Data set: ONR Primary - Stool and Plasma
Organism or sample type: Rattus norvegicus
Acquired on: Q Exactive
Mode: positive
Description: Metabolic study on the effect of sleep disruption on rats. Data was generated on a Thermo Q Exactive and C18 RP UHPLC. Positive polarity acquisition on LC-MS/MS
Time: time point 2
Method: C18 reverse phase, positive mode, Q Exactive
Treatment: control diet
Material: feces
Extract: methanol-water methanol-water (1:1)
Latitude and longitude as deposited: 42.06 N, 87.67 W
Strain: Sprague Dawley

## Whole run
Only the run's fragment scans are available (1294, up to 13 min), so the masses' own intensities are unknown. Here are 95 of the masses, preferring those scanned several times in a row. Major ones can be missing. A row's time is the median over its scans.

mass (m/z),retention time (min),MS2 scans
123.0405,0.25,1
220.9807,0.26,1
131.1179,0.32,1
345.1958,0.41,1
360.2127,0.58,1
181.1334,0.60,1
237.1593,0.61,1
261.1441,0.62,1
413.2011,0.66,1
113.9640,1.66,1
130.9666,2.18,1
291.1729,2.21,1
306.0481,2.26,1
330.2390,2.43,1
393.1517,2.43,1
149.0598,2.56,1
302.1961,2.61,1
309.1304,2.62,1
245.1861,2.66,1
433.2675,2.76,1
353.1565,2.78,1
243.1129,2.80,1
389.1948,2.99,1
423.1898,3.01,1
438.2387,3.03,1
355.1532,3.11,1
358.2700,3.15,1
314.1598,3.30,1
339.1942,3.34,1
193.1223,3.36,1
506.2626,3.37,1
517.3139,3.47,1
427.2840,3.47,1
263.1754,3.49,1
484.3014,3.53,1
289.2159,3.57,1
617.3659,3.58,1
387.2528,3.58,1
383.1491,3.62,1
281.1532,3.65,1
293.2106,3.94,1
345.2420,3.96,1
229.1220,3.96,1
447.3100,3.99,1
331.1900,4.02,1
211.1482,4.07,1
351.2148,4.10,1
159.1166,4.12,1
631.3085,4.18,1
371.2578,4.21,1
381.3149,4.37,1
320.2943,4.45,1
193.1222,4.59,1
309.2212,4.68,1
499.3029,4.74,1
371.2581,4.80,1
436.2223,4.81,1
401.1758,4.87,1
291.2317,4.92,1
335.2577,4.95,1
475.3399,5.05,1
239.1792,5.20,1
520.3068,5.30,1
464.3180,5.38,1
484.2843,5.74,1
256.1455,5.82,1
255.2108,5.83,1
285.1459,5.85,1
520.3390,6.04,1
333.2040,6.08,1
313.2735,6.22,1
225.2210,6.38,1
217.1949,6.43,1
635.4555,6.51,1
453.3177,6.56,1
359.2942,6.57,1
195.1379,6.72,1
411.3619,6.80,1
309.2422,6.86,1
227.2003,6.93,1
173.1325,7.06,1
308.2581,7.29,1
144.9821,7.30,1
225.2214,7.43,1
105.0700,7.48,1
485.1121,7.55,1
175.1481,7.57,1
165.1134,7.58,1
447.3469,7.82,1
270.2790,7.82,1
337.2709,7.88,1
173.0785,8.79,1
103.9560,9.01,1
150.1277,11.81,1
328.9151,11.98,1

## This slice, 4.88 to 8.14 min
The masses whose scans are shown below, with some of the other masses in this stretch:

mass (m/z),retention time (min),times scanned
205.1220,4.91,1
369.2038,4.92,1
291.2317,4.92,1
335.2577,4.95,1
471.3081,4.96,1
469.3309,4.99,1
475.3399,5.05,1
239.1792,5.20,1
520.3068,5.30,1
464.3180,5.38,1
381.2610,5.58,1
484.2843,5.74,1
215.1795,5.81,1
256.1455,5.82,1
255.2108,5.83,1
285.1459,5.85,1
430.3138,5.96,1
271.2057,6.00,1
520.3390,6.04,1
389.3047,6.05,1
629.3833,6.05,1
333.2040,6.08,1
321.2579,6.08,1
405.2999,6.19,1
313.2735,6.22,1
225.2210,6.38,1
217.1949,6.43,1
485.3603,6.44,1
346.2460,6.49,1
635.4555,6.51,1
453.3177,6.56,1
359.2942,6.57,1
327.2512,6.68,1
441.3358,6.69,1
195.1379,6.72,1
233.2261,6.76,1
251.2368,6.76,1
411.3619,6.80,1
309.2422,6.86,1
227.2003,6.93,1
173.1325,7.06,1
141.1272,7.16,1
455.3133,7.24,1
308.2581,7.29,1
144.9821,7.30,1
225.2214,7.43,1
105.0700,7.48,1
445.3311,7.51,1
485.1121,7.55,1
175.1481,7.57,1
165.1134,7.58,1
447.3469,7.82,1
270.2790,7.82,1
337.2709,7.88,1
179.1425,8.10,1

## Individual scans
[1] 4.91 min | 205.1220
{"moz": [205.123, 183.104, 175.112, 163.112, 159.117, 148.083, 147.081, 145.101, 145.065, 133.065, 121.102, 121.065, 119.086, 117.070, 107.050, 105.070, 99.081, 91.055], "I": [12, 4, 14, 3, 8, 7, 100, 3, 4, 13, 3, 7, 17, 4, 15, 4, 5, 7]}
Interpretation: Composition C13H17O2+; not identified further. Estimated probability 1.00.
Annotated peaks: 205.123 C13H17O2+ (precursor); 175.112 C12H15O+ loss of CH2O; 159.117 C12H15+ loss of CH2O2; 147.081 C10H11O+ loss of C3H6O; 145.065 C10H9O+ loss of C3H8O; 133.065 C9H9O+ loss of C4H8O; 121.065 C8H9O+ loss of C5H8O; 119.086 C9H11+ loss of C4H6O2; 107.050 C7H7O+ loss of C6H10O; 99.081 C6H11O+ loss of C7H6O; 91.055 C7H7+ loss of C6H10O2

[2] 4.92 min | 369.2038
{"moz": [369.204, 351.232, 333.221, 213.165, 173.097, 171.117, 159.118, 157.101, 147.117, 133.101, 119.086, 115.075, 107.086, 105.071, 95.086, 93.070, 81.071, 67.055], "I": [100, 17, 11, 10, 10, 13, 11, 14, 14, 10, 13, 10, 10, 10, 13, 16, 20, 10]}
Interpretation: Best ion formula, uncertain: C21H30NaO4+. Estimated probability 0.84.
Annotated peaks: 369.204 C21H30NaO4+ (precursor); 213.165 C16H21+ loss of C5H9NaO4; 173.097 C12H13O+ loss of C9H17NaO3; 171.117 C13H15+ loss of C8H15NaO4; 159.118 C12H15+; 157.101 C12H13+; 147.117 C11H15+; 133.101 C10H13+; 119.086 C9H11+; 115.075 C6H11O2+; 107.086 C8H11+; 105.071 C8H9+; 95.086 C7H11+; 93.070 C7H9+; 81.071 C6H9+; 67.055 C5H7+
Possible structures for C21H30O4 [M+Na]+ (probability): Algestone, CC(=O)C1(O)C(O)CC2C3CCC4=CC(=O)CCC4(C)C3CCC21C, p=0.10; other, p=0.90

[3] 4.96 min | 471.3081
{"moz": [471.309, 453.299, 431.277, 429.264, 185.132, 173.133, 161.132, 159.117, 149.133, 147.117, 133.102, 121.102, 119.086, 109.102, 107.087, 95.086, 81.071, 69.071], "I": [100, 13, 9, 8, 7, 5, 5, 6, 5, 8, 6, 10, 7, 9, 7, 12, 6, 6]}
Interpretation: C27H44NaO5+; most likely C27H44O5 as [M+Na]+. No structure assigned. Estimated probability 0.96.
Annotated peaks: 471.309 C27H44NaO5+ (precursor); 453.299 C27H42NaO4+ loss of H2O; 431.277 C24H40NaO5+ loss of C3H4; 173.133 C13H17+; 159.117 C12H15+; 149.133 C11H17+; 147.117 C11H15+; 133.102 C10H13+; 121.102 C9H13+; 119.086 C9H11+; 109.102 C8H13+; 107.087 C8H11+; 95.086 C7H11+; 81.071 C6H9+; 69.071 C5H9+

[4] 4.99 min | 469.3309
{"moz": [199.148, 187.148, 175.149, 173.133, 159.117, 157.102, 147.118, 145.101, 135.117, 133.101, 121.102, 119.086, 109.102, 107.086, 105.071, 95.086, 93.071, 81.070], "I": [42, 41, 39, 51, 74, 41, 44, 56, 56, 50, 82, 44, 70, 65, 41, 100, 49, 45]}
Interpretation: Composition C30H45O4+; not identified further. Estimated probability 1.00. Likely class: Prenol lipids.
Annotated peaks: 199.148 C15H19+; 187.148 C14H19+; 175.149 C13H19+; 173.133 C13H17+; 159.117 C12H15+; 157.102 C12H13+; 147.118 C11H15+; 145.101 C11H13+; 135.117 C10H15+; 133.101 C10H13+; 121.102 C9H13+; 119.086 C9H11+; 109.102 C8H13+; 107.086 C8H11+; 105.071 C8H9+; 95.086 C7H11+; 93.071 C7H9+; 81.070 C6H9+

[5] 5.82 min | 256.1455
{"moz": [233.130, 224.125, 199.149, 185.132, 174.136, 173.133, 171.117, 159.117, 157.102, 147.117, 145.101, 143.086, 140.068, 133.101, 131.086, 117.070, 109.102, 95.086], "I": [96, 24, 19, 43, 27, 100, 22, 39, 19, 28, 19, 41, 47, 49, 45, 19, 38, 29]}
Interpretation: By mass alone: 173.133 C13H17+, 171.117 C13H15+, 159.117 C12H15+, 157.102 C12H13+, 147.117 C11H15+, 145.101 C11H13+, 143.086 C11H11+, 133.101 C10H13+, 131.086 C10H11+, 117.070 C9H9+, 109.102 C8H13+, 95.086 C7H11+.

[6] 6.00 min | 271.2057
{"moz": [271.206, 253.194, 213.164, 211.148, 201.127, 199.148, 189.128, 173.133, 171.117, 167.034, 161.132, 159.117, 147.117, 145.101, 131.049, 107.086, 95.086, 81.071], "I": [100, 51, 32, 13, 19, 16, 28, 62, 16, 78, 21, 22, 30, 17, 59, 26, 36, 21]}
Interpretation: Composition C19H27O+; not identified further. Estimated probability 1.00.
Annotated peaks: 271.206 C19H27O+ (precursor); 213.164 C16H21+ loss of C3H6O; 211.148 C16H19+ loss of C3H8O; 201.127 C14H17O+ loss of C5H10; 199.148 C15H19+ loss of C4H8O; 189.128 C13H17O+ loss of C6H10; 173.133 C13H17+ loss of C6H10O; 171.117 C13H15+ loss of C6H12O; 161.132 C12H17+ loss of C7H10O; 159.117 C12H15+ loss of C7H12O; 147.117 C11H15+ loss of C8H12O; 145.101 C11H13+ loss of C8H14O; 131.049 C9H7O+ loss of C10H20; 107.086 C8H11+ loss of C11H16O; 95.086 C7H11+ loss of C12H16O; 81.071 C6H9+ loss of C13H18O

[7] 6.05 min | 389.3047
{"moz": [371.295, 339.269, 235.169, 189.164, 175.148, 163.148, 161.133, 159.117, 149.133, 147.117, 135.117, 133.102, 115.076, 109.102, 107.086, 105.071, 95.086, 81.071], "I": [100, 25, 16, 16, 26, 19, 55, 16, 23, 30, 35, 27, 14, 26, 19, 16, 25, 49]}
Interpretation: Composition C25H41O3+; not identified further. Estimated probability 1.00. Likely class: Steroids and steroid derivatives.
Annotated peaks: 371.295 C25H39O2+ loss of H2O; 339.269 C24H35O+; 235.169 C15H23O2+ loss of C10H18O; 189.164 C14H21+; 175.148 C13H19+; 163.148 C12H19+; 161.133 C12H17+; 159.117 C12H15+; 149.133 C11H17+; 147.117 C11H15+; 135.117 C10H15+; 133.102 C10H13+; 115.076 C6H11O2+; 109.102 C8H13+; 107.086 C8H11+; 105.071 C8H9+; 95.086 C7H11+; 81.071 C6H9+
Possible structures for C25H42O4 [M+H-H2O]+ (probability): Methyl Deoxycholate, COC(=O)CCC(C)C1CCC2C3CCC4CC(O)CCC4(C)C3CC(O)C12C, p=0.23; COC1CCC2(C)C(CCC3C2CC(O)C2(C)C(C(C)CCC(=O)O)CCC32)C1, p=0.03; other, p=0.74

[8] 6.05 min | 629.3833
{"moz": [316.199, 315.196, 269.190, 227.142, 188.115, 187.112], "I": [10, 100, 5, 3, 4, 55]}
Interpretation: Composition C40H53O6+; not identified further. Estimated probability 0.96. Likely class: Prenol lipids.
Annotated peaks: 315.196 C20H27O3+; 269.190 C19H25O+; 187.112 C13H15O+

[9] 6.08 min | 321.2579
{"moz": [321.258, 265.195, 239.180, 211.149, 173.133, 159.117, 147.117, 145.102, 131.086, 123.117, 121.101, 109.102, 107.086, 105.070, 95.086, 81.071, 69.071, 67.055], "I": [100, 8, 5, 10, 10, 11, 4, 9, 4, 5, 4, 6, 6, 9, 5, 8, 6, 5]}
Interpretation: C24H33+; most likely C24H36O2 as [M+H-2H2O]+. No structure assigned. Estimated probability 0.72.
Annotated peaks: 321.258 C24H33+ (precursor); 265.195 C20H25+ loss of C4H8; 239.180 C18H23+ loss of C6H10; 211.149 C16H19+ loss of C8H14; 173.133 C13H17+ loss of C11H16; 159.117 C12H15+ loss of C12H18; 147.117 C11H15+ loss of C13H18; 145.102 C11H13+ loss of C13H20; 131.086 C10H11+ loss of C14H22; 123.117 C9H15+ loss of C15H18; 121.101 C9H13+; 109.102 C8H13+; 107.086 C8H11+; 105.070 C8H9+; 95.086 C7H11+; 81.071 C6H9+; 69.071 C5H9+; 67.055 C5H7+
Possible structures for C24H36O2 [M+H-2H2O]+ (probability): CC12CCC(O)CC1=CC(O)C1C2CCC2(C)C(C3=CCCC3)CCC12, p=0.19; CC#CC(C)(O)C1CCC2C3CC=C4CC(O)CCC4(C)C3CCC21C, p=0.06; C=CCC1(O)CC2C3CC=C4CC(O)CCC4(C)C3CCC2(C)C1=CC, p=0.04; other, p=0.71

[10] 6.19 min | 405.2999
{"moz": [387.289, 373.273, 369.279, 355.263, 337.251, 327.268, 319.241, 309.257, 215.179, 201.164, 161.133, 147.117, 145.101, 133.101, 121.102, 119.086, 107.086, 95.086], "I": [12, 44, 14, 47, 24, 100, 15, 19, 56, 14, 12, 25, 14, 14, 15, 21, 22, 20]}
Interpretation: Tentative: methyl (3alpha)-3-hydroxy-12-oxocholan-24-oate (C25H40O4, [M+H]+), C1(O)CCC2(C)C(CCC3C2CC(=O)C2(C)C(C(C)CCC(=O)OC)CCC32)C1, or a close isomer. Class: Lipids and lipid-like molecules > Steroids and steroid derivatives.
Annotated peaks: 387.289 C25H39O3+ loss of H2O; 369.279 C25H37O2+ loss of 2 H2O; 355.263 C24H35O2+; 327.268 C23H35O+ loss of C2H6O3; 215.179 C16H23+ loss of C9H18O4; 201.164 C15H21+; 161.133 C12H17+; 147.117 C11H15+; 145.101 C11H13+; 133.101 C10H13+; 121.102 C9H13+; 119.086 C9H11+; 107.086 C8H11+; 95.086 C7H11+

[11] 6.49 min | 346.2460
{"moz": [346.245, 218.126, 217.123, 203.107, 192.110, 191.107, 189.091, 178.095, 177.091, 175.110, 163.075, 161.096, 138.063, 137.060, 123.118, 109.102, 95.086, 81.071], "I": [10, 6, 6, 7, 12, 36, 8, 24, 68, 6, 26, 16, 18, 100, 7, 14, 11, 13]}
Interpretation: Best ion formula, uncertain: C22H33O3+. What was isolated is the M+1 isotope of that ion. Estimated probability 0.84.

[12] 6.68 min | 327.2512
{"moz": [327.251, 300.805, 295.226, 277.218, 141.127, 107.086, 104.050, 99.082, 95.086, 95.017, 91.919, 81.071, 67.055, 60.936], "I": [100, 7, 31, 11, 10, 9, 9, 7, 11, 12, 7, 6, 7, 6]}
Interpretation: Precursor loses CH4O to 295.226. By mass alone: 107.086 C8H11+, 104.050 C7H6N+, 95.086 C7H11+.

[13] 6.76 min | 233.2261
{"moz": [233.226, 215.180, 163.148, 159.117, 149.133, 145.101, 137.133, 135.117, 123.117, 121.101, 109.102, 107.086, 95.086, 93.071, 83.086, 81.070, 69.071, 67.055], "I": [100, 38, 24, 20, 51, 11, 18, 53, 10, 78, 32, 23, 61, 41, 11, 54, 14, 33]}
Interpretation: Composition C17H29+; not identified further. Estimated probability 1.00.
Annotated peaks: 233.226 C17H29+ (precursor); 163.148 C12H19+ loss of C5H10; 149.133 C11H17+ loss of C6H12; 137.133 C10H17+ loss of C7H12; 135.117 C10H15+ loss of C7H14; 123.117 C9H15+ loss of C8H14; 121.101 C9H13+ loss of C8H16; 109.102 C8H13+ loss of C9H16; 107.086 C8H11+ loss of C9H18; 95.086 C7H11+ loss of C10H18; 93.071 C7H9+ loss of C10H20; 83.086 C6H11+ loss of C11H18; 81.070 C6H9+ loss of C11H20; 69.071 C5H9+ loss of C12H20; 67.055 C5H7+ loss of C12H22
Possible structures for C17H30O [M+H-H2O]+ (probability): heptadeca-7,9,12-trien-6-ol, CCCCC=CCC=CC=CC(O)CCCCC, p=0.11; C=CCCCCCC(O)C=CC=CCCCCC (in silico), p=0.04; other, p=0.85

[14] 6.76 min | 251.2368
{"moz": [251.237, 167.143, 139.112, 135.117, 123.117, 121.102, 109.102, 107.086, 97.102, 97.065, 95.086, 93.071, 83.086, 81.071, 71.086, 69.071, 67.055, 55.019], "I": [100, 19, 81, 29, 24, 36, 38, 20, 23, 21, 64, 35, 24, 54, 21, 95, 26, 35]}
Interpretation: Composition C17H31O+; not identified further. Estimated probability 1.00.
Annotated peaks: 251.237 C17H31O+ (precursor); 167.143 C11H19O+ loss of C6H12; 139.112 C9H15O+ loss of C8H16; 135.117 C10H15+ loss of C7H16O; 123.117 C9H15+ loss of C8H16O; 121.102 C9H13+ loss of C8H18O; 109.102 C8H13+ loss of C9H18O; 107.086 C8H11+ loss of C9H20O; 97.102 C7H13+ loss of C10H18O; 97.065 C6H9O+ loss of C11H22; 95.086 C7H11+ loss of C10H20O; 93.071 C7H9+ loss of C10H22O; 83.086 C6H11+ loss of C11H20O; 81.071 C6H9+ loss of C11H22O; 71.086 C5H11+ loss of C12H20O; 69.071 C5H9+ loss of C12H22O; 67.055 C5H7+ loss of C12H24O; 55.019 C3H3O+ loss of C14H28

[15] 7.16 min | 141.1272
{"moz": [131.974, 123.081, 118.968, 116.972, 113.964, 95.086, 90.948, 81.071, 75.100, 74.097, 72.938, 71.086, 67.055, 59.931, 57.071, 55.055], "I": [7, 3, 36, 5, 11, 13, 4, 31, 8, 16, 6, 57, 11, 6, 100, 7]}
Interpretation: Composition C9H17O+; not identified further. May be an in-source fragment. Estimated probability 0.97.
Annotated peaks: 95.086 C7H11+ loss of C2H6O; 81.071 C6H9+ loss of C3H8O; 71.086 C5H11+ loss of C4H6O; 67.055 C5H7+ loss of C4H10O; 57.071 C4H9+ loss of C5H8O; 55.055 C4H7+ loss of C5H10O

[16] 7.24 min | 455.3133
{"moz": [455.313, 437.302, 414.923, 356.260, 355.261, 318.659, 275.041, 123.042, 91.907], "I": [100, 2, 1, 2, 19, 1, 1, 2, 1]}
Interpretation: C27H44NaO4+; most likely C27H44O4 as [M+Na]+. No structure assigned. Estimated probability 0.91.
Annotated peaks: 455.313 C27H44NaO4+ (precursor); 355.261 C22H36NaO2+ loss of C5H8O2; 123.042 C5H8NaO2+

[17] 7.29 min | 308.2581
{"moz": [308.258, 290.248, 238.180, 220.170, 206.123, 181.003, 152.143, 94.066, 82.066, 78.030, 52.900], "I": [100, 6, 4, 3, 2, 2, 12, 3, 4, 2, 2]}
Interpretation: Composition C19H34NO2+; not identified further. Estimated probability 0.98.
Annotated peaks: 308.258 C19H34NO2+ (precursor); 290.248 C19H32NO+ loss of H2O; 238.180 C14H24NO2+ loss of C5H10; 220.170 C14H22NO+ loss of C5H12O; 152.143 C10H18N+ loss of C9H16O2; 94.066 C6H8N+; 82.066 C5H8N+

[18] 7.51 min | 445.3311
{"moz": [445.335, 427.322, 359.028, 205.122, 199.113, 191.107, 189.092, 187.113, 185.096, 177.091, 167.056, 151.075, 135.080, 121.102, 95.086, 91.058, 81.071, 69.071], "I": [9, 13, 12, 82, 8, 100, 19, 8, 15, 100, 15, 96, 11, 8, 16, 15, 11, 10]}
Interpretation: Composition C28H45O4+; not identified further. Estimated probability 1.00. Likely class: Prenol lipids.
Annotated peaks: 445.335 C28H45O4+ (precursor); 427.322 C28H43O3+ loss of H2O; 205.122 C13H17O2+; 199.113 C14H15O+; 191.107 C12H15O2+; 189.092 C12H13O2+; 187.113 C13H15O+; 185.096 C13H13O+; 177.091 C11H13O2+; 151.075 C9H11O2+; 135.080 C9H11O+; 121.102 C9H13+; 95.086 C7H11+; 81.071 C6H9+; 69.071 C5H9+

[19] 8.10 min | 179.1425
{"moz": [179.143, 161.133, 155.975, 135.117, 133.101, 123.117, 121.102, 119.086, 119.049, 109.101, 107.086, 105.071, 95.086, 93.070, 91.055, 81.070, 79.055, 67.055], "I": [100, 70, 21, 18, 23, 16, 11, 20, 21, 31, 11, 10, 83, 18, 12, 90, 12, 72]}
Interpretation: C12H19O+; most likely C12H18O as [M+H]+. No structure assigned. Estimated probability 0.70.
Annotated peaks: 179.143 C12H19O+ (precursor); 161.133 C12H17+ loss of H2O; 135.117 C10H15+ loss of C2H4O; 133.101 C10H13+ loss of C2H6O; 123.117 C9H15+ loss of C3H4O; 121.102 C9H13+ loss of C3H6O; 119.086 C9H11+ loss of C3H8O; 109.101 C8H13+ loss of C4H6O; 107.086 C8H11+ loss of C4H8O; 105.071 C8H9+ loss of C4H10O; 95.086 C7H11+ loss of C5H8O; 93.070 C7H9+ loss of C5H10O; 91.055 C7H7+ loss of C5H12O; 81.070 C6H9+ loss of C6H10O; 79.055 C6H7+ loss of C6H12O; 67.055 C5H7+ loss of C7H12O

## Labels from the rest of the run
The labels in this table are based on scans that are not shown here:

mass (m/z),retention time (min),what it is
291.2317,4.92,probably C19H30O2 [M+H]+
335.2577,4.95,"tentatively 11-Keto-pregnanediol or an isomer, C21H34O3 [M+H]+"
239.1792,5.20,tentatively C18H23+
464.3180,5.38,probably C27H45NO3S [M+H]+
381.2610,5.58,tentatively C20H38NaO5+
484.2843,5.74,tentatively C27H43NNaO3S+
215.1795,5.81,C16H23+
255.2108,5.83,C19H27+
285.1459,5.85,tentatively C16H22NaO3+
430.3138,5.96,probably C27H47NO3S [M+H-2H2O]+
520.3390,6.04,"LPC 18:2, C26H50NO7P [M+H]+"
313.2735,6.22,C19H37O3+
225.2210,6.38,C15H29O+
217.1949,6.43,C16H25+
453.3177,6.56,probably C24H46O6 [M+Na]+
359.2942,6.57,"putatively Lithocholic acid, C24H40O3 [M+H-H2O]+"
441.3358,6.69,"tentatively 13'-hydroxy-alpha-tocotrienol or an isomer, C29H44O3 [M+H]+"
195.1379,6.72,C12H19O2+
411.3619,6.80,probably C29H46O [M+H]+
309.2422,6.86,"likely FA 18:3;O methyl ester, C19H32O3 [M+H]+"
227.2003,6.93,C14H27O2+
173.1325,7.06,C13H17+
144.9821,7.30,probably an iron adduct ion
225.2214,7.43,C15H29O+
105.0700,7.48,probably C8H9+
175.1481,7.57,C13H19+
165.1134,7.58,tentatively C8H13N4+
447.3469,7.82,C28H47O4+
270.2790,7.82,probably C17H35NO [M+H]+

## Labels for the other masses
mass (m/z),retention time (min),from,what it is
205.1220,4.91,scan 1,C13H17O2+
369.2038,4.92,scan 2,tentatively C21H30NaO4+
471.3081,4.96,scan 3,probably C27H44O5 [M+Na]+
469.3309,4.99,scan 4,C30H45O4+
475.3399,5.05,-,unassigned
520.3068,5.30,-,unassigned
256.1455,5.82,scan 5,unassigned
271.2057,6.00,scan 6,C19H27O+
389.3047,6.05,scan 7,C25H41O3+
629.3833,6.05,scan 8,C40H53O6+
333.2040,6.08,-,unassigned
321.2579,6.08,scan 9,probably C24H36O2 [M+H-2H2O]+
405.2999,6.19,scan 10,"tentatively methyl (3alpha)-3-hydroxy-12-oxocholan-24-oate or an isomer, C25H40O4 [M+H]+"
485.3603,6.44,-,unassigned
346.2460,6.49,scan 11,perhaps an isotope peak of C22H33O3+
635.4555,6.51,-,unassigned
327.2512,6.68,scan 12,unassigned
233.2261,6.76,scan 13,C17H29+
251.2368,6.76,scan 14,C17H31O+
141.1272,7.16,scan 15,probably C9H17O+
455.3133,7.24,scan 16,probably C27H44O4 [M+Na]+
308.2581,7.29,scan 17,C19H34NO2+
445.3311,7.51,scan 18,C28H45O4+
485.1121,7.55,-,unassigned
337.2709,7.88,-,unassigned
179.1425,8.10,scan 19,probably C12H18O [M+H]+